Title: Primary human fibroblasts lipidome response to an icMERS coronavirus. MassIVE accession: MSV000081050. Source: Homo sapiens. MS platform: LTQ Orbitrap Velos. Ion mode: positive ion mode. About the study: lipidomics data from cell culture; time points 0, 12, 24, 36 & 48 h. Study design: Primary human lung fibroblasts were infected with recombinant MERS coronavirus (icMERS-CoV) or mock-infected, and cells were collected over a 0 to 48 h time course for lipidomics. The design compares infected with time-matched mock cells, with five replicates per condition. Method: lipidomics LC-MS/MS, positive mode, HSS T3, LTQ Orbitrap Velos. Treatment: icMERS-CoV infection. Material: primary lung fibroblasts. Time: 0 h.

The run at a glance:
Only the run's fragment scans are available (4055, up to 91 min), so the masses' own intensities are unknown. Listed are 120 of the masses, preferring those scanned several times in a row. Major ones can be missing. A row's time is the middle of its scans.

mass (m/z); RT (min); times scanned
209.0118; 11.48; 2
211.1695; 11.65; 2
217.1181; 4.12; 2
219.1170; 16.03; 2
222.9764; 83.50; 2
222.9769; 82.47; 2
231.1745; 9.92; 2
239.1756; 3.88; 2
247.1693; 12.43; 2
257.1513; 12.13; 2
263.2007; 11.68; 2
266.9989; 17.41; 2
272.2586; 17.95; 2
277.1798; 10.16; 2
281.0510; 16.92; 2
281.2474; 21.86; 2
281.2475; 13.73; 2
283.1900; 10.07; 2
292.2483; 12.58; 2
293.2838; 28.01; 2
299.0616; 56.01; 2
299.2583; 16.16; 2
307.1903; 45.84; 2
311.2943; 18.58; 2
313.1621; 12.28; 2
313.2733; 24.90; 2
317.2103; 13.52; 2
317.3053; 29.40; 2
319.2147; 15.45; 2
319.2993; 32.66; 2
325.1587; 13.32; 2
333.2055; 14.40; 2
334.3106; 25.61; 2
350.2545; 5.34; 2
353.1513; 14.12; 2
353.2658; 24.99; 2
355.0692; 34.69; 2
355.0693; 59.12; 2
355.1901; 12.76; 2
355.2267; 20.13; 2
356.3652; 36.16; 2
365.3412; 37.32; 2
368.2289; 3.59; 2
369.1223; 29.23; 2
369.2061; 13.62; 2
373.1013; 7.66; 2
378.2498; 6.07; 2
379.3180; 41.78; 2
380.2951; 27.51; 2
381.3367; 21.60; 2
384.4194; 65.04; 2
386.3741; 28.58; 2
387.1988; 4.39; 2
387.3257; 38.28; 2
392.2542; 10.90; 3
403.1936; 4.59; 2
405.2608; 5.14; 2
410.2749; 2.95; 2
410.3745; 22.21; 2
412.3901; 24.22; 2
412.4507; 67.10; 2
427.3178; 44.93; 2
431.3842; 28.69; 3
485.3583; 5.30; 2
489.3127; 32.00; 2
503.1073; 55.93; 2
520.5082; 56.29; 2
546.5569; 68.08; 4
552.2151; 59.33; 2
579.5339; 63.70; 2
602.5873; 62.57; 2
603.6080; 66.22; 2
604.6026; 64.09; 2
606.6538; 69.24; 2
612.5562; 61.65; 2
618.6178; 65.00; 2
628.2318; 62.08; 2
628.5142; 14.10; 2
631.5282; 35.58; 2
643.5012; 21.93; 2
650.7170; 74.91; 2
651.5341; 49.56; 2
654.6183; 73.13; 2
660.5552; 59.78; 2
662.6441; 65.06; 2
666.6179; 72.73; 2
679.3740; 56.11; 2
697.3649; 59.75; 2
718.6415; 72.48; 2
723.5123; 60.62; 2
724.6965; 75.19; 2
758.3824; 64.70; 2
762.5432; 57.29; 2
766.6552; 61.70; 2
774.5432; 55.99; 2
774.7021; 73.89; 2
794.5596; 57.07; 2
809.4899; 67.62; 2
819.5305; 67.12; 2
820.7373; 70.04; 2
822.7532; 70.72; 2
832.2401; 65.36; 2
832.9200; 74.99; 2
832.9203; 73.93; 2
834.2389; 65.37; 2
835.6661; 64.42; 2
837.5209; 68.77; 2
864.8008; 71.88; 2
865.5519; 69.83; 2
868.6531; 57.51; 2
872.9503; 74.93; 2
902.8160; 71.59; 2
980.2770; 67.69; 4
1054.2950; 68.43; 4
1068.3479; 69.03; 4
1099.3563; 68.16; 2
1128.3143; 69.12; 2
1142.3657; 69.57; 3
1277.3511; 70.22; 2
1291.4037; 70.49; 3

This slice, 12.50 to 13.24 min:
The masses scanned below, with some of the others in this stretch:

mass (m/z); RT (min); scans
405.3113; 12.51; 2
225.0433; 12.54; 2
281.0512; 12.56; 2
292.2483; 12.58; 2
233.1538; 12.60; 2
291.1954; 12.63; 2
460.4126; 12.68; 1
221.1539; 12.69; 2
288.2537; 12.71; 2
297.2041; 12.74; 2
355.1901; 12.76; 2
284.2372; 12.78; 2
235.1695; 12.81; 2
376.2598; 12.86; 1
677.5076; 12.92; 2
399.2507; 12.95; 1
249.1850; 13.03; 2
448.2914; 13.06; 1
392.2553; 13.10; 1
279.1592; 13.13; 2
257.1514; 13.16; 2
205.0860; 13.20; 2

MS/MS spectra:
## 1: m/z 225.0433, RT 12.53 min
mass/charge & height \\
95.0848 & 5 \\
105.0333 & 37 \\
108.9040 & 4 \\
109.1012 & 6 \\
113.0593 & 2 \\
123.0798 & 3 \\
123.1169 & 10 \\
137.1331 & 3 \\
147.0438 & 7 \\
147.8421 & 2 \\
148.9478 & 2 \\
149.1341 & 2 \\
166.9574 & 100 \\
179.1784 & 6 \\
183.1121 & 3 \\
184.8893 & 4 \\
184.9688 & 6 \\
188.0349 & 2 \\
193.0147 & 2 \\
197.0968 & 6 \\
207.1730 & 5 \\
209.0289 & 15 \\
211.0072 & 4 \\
Not annotated.

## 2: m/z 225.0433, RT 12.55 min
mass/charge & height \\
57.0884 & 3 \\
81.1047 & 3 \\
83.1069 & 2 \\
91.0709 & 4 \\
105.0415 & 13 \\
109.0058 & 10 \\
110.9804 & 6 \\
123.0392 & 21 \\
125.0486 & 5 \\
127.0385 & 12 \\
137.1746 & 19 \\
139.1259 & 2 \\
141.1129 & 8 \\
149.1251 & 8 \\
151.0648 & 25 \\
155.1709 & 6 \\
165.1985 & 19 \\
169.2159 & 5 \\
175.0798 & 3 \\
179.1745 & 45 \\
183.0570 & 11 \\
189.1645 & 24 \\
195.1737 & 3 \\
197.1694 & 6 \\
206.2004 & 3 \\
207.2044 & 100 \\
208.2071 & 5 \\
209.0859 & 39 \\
No annotation.

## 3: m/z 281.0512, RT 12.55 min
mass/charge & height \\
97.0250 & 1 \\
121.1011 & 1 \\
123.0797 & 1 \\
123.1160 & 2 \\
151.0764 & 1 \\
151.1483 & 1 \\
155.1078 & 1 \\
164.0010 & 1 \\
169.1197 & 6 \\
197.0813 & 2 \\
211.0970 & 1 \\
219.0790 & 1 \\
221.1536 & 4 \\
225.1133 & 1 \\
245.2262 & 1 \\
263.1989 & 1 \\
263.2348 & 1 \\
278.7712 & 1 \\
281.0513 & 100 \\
No confident match or formula.

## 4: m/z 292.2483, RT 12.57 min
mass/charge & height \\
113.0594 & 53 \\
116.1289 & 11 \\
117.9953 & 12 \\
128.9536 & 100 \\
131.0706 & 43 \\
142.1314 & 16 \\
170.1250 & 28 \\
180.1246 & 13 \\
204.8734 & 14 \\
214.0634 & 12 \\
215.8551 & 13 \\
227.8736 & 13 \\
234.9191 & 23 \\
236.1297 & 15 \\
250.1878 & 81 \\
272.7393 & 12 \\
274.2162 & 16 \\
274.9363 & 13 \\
Unassigned.

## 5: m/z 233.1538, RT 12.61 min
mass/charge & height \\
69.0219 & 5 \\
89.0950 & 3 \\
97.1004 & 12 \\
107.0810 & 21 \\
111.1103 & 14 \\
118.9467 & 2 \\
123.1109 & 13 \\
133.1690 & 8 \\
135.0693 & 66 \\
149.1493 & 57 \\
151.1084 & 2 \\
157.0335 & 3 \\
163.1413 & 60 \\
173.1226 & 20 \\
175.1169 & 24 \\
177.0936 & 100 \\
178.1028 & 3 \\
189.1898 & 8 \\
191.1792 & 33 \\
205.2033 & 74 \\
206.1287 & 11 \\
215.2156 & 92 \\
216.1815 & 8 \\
The ion is C15H21O2+. A better scan would help confirm this. Much of the strong signal is not assigned to this ion.

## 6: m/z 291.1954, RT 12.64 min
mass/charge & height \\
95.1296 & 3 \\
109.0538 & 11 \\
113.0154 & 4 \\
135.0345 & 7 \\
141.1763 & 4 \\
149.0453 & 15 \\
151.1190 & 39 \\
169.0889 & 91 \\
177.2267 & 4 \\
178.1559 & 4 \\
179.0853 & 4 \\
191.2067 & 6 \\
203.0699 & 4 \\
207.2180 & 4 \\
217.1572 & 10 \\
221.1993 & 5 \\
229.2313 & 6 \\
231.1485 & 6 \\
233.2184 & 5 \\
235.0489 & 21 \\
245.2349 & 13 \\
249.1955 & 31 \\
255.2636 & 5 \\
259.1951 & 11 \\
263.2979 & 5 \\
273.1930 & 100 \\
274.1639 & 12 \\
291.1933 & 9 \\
The ion is C18H27O3+. A better scan would help confirm this. Much of the strong signal is not assigned to this ion.

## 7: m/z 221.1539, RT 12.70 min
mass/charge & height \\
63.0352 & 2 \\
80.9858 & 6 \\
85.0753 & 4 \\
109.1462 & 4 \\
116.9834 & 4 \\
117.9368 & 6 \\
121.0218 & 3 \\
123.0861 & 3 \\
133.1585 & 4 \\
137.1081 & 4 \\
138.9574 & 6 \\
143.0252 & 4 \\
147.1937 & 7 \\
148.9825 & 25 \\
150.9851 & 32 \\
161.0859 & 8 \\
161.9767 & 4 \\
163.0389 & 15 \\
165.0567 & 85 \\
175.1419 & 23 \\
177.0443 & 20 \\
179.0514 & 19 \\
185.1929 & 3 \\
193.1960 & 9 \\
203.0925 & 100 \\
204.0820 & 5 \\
The ion is C14H21O2+. A better scan would help confirm this. Much of the strong signal is not assigned to this ion.

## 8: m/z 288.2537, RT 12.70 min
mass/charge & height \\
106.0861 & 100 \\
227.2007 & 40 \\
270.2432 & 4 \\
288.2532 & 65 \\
[M+H]+ of C16H33NO3; a weak lead is Lauryl diethanolamide, CCCCCCCCCCCC(=O)N(CCO)CCO or something close to it.
Peak assignments: 106.0861: C4H12NO2+ | 227.2007: C14H27O2+ loss of C2H7NO | 270.2432: C16H32NO2+ loss of H2O | 288.2532: C16H34NO3+ (precursor)

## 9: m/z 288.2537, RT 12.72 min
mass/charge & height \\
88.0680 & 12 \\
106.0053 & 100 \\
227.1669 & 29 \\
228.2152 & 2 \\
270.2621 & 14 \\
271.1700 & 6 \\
The ion is C16H34NO3+. A better scan would help confirm this.

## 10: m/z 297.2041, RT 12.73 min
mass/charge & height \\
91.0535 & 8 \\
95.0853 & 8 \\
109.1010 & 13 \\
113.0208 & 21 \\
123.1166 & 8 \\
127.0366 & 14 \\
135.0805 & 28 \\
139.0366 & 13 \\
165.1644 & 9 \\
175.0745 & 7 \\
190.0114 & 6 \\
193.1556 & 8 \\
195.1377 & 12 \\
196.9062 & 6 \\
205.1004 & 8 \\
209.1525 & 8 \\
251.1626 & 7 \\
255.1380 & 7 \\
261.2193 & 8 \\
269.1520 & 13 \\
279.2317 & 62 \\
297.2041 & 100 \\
Mass differences fit C2H6O to 251.1626. Fragments with one fitting formula: 123.1166 C9H15+, 109.1010 C8H13+, 95.0853 C7H11+.

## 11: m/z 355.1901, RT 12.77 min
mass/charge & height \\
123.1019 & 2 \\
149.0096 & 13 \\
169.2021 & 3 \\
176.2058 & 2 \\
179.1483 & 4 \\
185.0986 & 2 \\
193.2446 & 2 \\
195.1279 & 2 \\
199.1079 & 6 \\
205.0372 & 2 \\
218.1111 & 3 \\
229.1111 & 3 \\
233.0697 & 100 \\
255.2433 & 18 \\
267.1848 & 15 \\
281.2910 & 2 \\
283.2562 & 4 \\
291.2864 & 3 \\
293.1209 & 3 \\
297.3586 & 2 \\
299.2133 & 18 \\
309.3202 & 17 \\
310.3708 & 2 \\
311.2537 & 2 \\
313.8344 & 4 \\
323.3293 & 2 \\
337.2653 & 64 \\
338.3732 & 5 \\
The ion is C22H27O4+. A better scan would help confirm this. Much of the strong signal is not assigned to this ion.

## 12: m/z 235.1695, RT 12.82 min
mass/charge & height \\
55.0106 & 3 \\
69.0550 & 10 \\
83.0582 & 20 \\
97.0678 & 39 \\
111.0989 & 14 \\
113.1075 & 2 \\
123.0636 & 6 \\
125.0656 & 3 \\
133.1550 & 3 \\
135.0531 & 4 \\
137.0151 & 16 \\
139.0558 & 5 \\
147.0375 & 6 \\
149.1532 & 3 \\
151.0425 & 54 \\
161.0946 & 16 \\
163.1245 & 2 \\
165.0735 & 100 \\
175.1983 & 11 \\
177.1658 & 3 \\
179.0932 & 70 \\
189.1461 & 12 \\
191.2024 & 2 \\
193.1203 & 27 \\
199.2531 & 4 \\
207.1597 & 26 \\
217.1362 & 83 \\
The ion is C15H23O2+. A better scan would help confirm this. Much of the strong signal is not assigned to this ion.

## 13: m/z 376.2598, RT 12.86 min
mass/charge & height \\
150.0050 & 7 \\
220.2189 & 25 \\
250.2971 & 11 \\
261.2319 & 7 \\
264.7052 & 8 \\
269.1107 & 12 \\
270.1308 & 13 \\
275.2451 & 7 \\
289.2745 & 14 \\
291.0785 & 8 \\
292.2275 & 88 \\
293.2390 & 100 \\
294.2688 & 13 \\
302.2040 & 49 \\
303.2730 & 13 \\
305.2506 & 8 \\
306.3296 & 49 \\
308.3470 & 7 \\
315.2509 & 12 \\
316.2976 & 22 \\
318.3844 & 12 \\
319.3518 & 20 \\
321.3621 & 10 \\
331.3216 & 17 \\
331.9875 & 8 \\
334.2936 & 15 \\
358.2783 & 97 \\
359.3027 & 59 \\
Best ion formula, uncertain: C21H34N3O3+. A better scan would help confirm this.

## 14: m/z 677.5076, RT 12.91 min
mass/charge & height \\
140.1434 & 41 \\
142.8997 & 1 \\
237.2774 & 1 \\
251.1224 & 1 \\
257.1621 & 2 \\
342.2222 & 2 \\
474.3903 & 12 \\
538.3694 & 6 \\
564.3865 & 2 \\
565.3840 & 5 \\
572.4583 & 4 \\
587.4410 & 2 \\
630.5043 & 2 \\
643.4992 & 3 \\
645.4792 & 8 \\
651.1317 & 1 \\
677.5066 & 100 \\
Fragments with one fitting formula: 140.1434 C9H18N+. Candidate ion formulas, none certain: C37H70N2NaO7+ 0.13.

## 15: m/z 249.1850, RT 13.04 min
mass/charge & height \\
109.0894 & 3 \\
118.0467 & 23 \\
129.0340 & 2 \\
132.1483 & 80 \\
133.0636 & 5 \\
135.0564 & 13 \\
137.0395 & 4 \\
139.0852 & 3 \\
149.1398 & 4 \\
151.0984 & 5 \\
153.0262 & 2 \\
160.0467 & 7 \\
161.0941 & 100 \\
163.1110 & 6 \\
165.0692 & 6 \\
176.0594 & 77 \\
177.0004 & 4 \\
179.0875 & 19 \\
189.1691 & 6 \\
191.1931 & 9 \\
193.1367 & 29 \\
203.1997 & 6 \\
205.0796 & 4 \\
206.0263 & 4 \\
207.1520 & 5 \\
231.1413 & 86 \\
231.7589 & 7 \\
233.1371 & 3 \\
The ion is C16H25O2+. A better scan would help confirm this. Much of the strong signal is not assigned to this ion.

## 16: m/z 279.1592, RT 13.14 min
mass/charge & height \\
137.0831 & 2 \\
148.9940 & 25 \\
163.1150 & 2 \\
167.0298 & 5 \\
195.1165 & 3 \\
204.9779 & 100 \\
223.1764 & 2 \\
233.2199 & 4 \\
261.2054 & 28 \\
The ion is C16H23O4+. A better scan would help confirm this. Much of the strong signal is not assigned to this ion.

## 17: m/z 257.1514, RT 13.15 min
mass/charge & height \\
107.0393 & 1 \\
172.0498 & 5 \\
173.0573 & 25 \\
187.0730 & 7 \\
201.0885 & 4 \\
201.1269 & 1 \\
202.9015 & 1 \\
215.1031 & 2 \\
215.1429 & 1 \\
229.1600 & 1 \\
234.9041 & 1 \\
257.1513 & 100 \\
Ion C15H22NaO2+, likely [M+Na]+ of C15H22O2; structure open. Another ion of the same compound would help confirm this.
Peak assignments: 172.0498: C9H9NaO2+• | 173.0573: C9H10NaO2+ loss of C6H12 | 187.0730: C10H12NaO2+ loss of C5H10 | 201.0885: C11H14NaO2+ loss of C4H8 | 215.1429: C15H19O+ | 257.1513: C15H22NaO2+ (precursor)

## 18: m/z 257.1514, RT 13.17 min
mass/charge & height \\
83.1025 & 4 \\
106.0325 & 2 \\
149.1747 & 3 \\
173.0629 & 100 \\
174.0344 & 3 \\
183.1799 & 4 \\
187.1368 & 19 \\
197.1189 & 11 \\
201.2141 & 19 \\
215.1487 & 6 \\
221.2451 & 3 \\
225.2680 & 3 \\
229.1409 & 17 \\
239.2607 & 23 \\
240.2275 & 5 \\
The ion is C15H22NaO2+. Another ion of the same compound would help confirm this. Much of the strong signal is not assigned to this ion.

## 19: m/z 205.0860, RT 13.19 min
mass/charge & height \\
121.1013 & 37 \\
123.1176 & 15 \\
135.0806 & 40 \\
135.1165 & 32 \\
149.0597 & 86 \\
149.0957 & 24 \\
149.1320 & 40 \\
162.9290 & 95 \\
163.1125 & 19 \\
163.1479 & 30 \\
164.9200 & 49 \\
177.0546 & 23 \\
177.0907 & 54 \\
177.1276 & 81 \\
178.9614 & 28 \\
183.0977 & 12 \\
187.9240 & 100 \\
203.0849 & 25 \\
Best ion formula, uncertain: C12H13O3+. The call may need more than this one scan.

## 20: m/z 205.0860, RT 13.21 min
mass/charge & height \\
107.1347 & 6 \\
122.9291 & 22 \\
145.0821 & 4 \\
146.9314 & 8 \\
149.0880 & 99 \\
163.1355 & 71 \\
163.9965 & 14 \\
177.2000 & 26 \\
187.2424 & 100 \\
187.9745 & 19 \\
Best ion formula, uncertain: C12H13O3+. A better scan would help confirm this. Much of the strong signal is not assigned to this ion.

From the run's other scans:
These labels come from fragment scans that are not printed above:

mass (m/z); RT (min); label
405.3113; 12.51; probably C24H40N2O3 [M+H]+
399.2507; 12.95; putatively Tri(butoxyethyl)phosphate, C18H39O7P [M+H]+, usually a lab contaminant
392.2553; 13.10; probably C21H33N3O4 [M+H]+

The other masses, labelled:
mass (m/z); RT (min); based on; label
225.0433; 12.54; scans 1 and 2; unlabelled
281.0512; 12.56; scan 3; unlabelled
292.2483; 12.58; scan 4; unlabelled
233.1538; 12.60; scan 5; probably C15H21O2+ (the spectrum may be mixed)
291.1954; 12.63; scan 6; probably C18H27O3+ (the spectrum may be mixed)
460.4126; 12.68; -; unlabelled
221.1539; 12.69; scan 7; probably C14H21O2+ (the spectrum may be mixed)
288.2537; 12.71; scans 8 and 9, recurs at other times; tentatively Lauryl diethanolamide or an isomer, C16H33NO3 [M+H]+, usually a lab contaminant (perhaps background, or a peak's tail)
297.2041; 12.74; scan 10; unlabelled
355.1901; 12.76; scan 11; probably C22H27O4+ (the spectrum may be mixed)
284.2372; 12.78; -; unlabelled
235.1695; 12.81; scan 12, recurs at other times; probably C15H23O2+ (the spectrum may be mixed) (perhaps background, or a peak's tail)
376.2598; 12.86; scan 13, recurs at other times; tentatively C21H34N3O3+ (perhaps background, or a peak's tail)
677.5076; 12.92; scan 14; unlabelled
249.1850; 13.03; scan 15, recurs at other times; probably C16H25O2+ (the spectrum may be mixed) (perhaps background, or a peak's tail)
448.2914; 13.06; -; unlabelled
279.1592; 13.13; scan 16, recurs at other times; probably C16H23O4+ (the spectrum may be mixed) (perhaps background, or a peak's tail)
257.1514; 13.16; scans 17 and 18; probably C15H22O2 [M+Na]+
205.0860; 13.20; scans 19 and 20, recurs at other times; tentatively C12H13O3+ (perhaps background, or a peak's tail)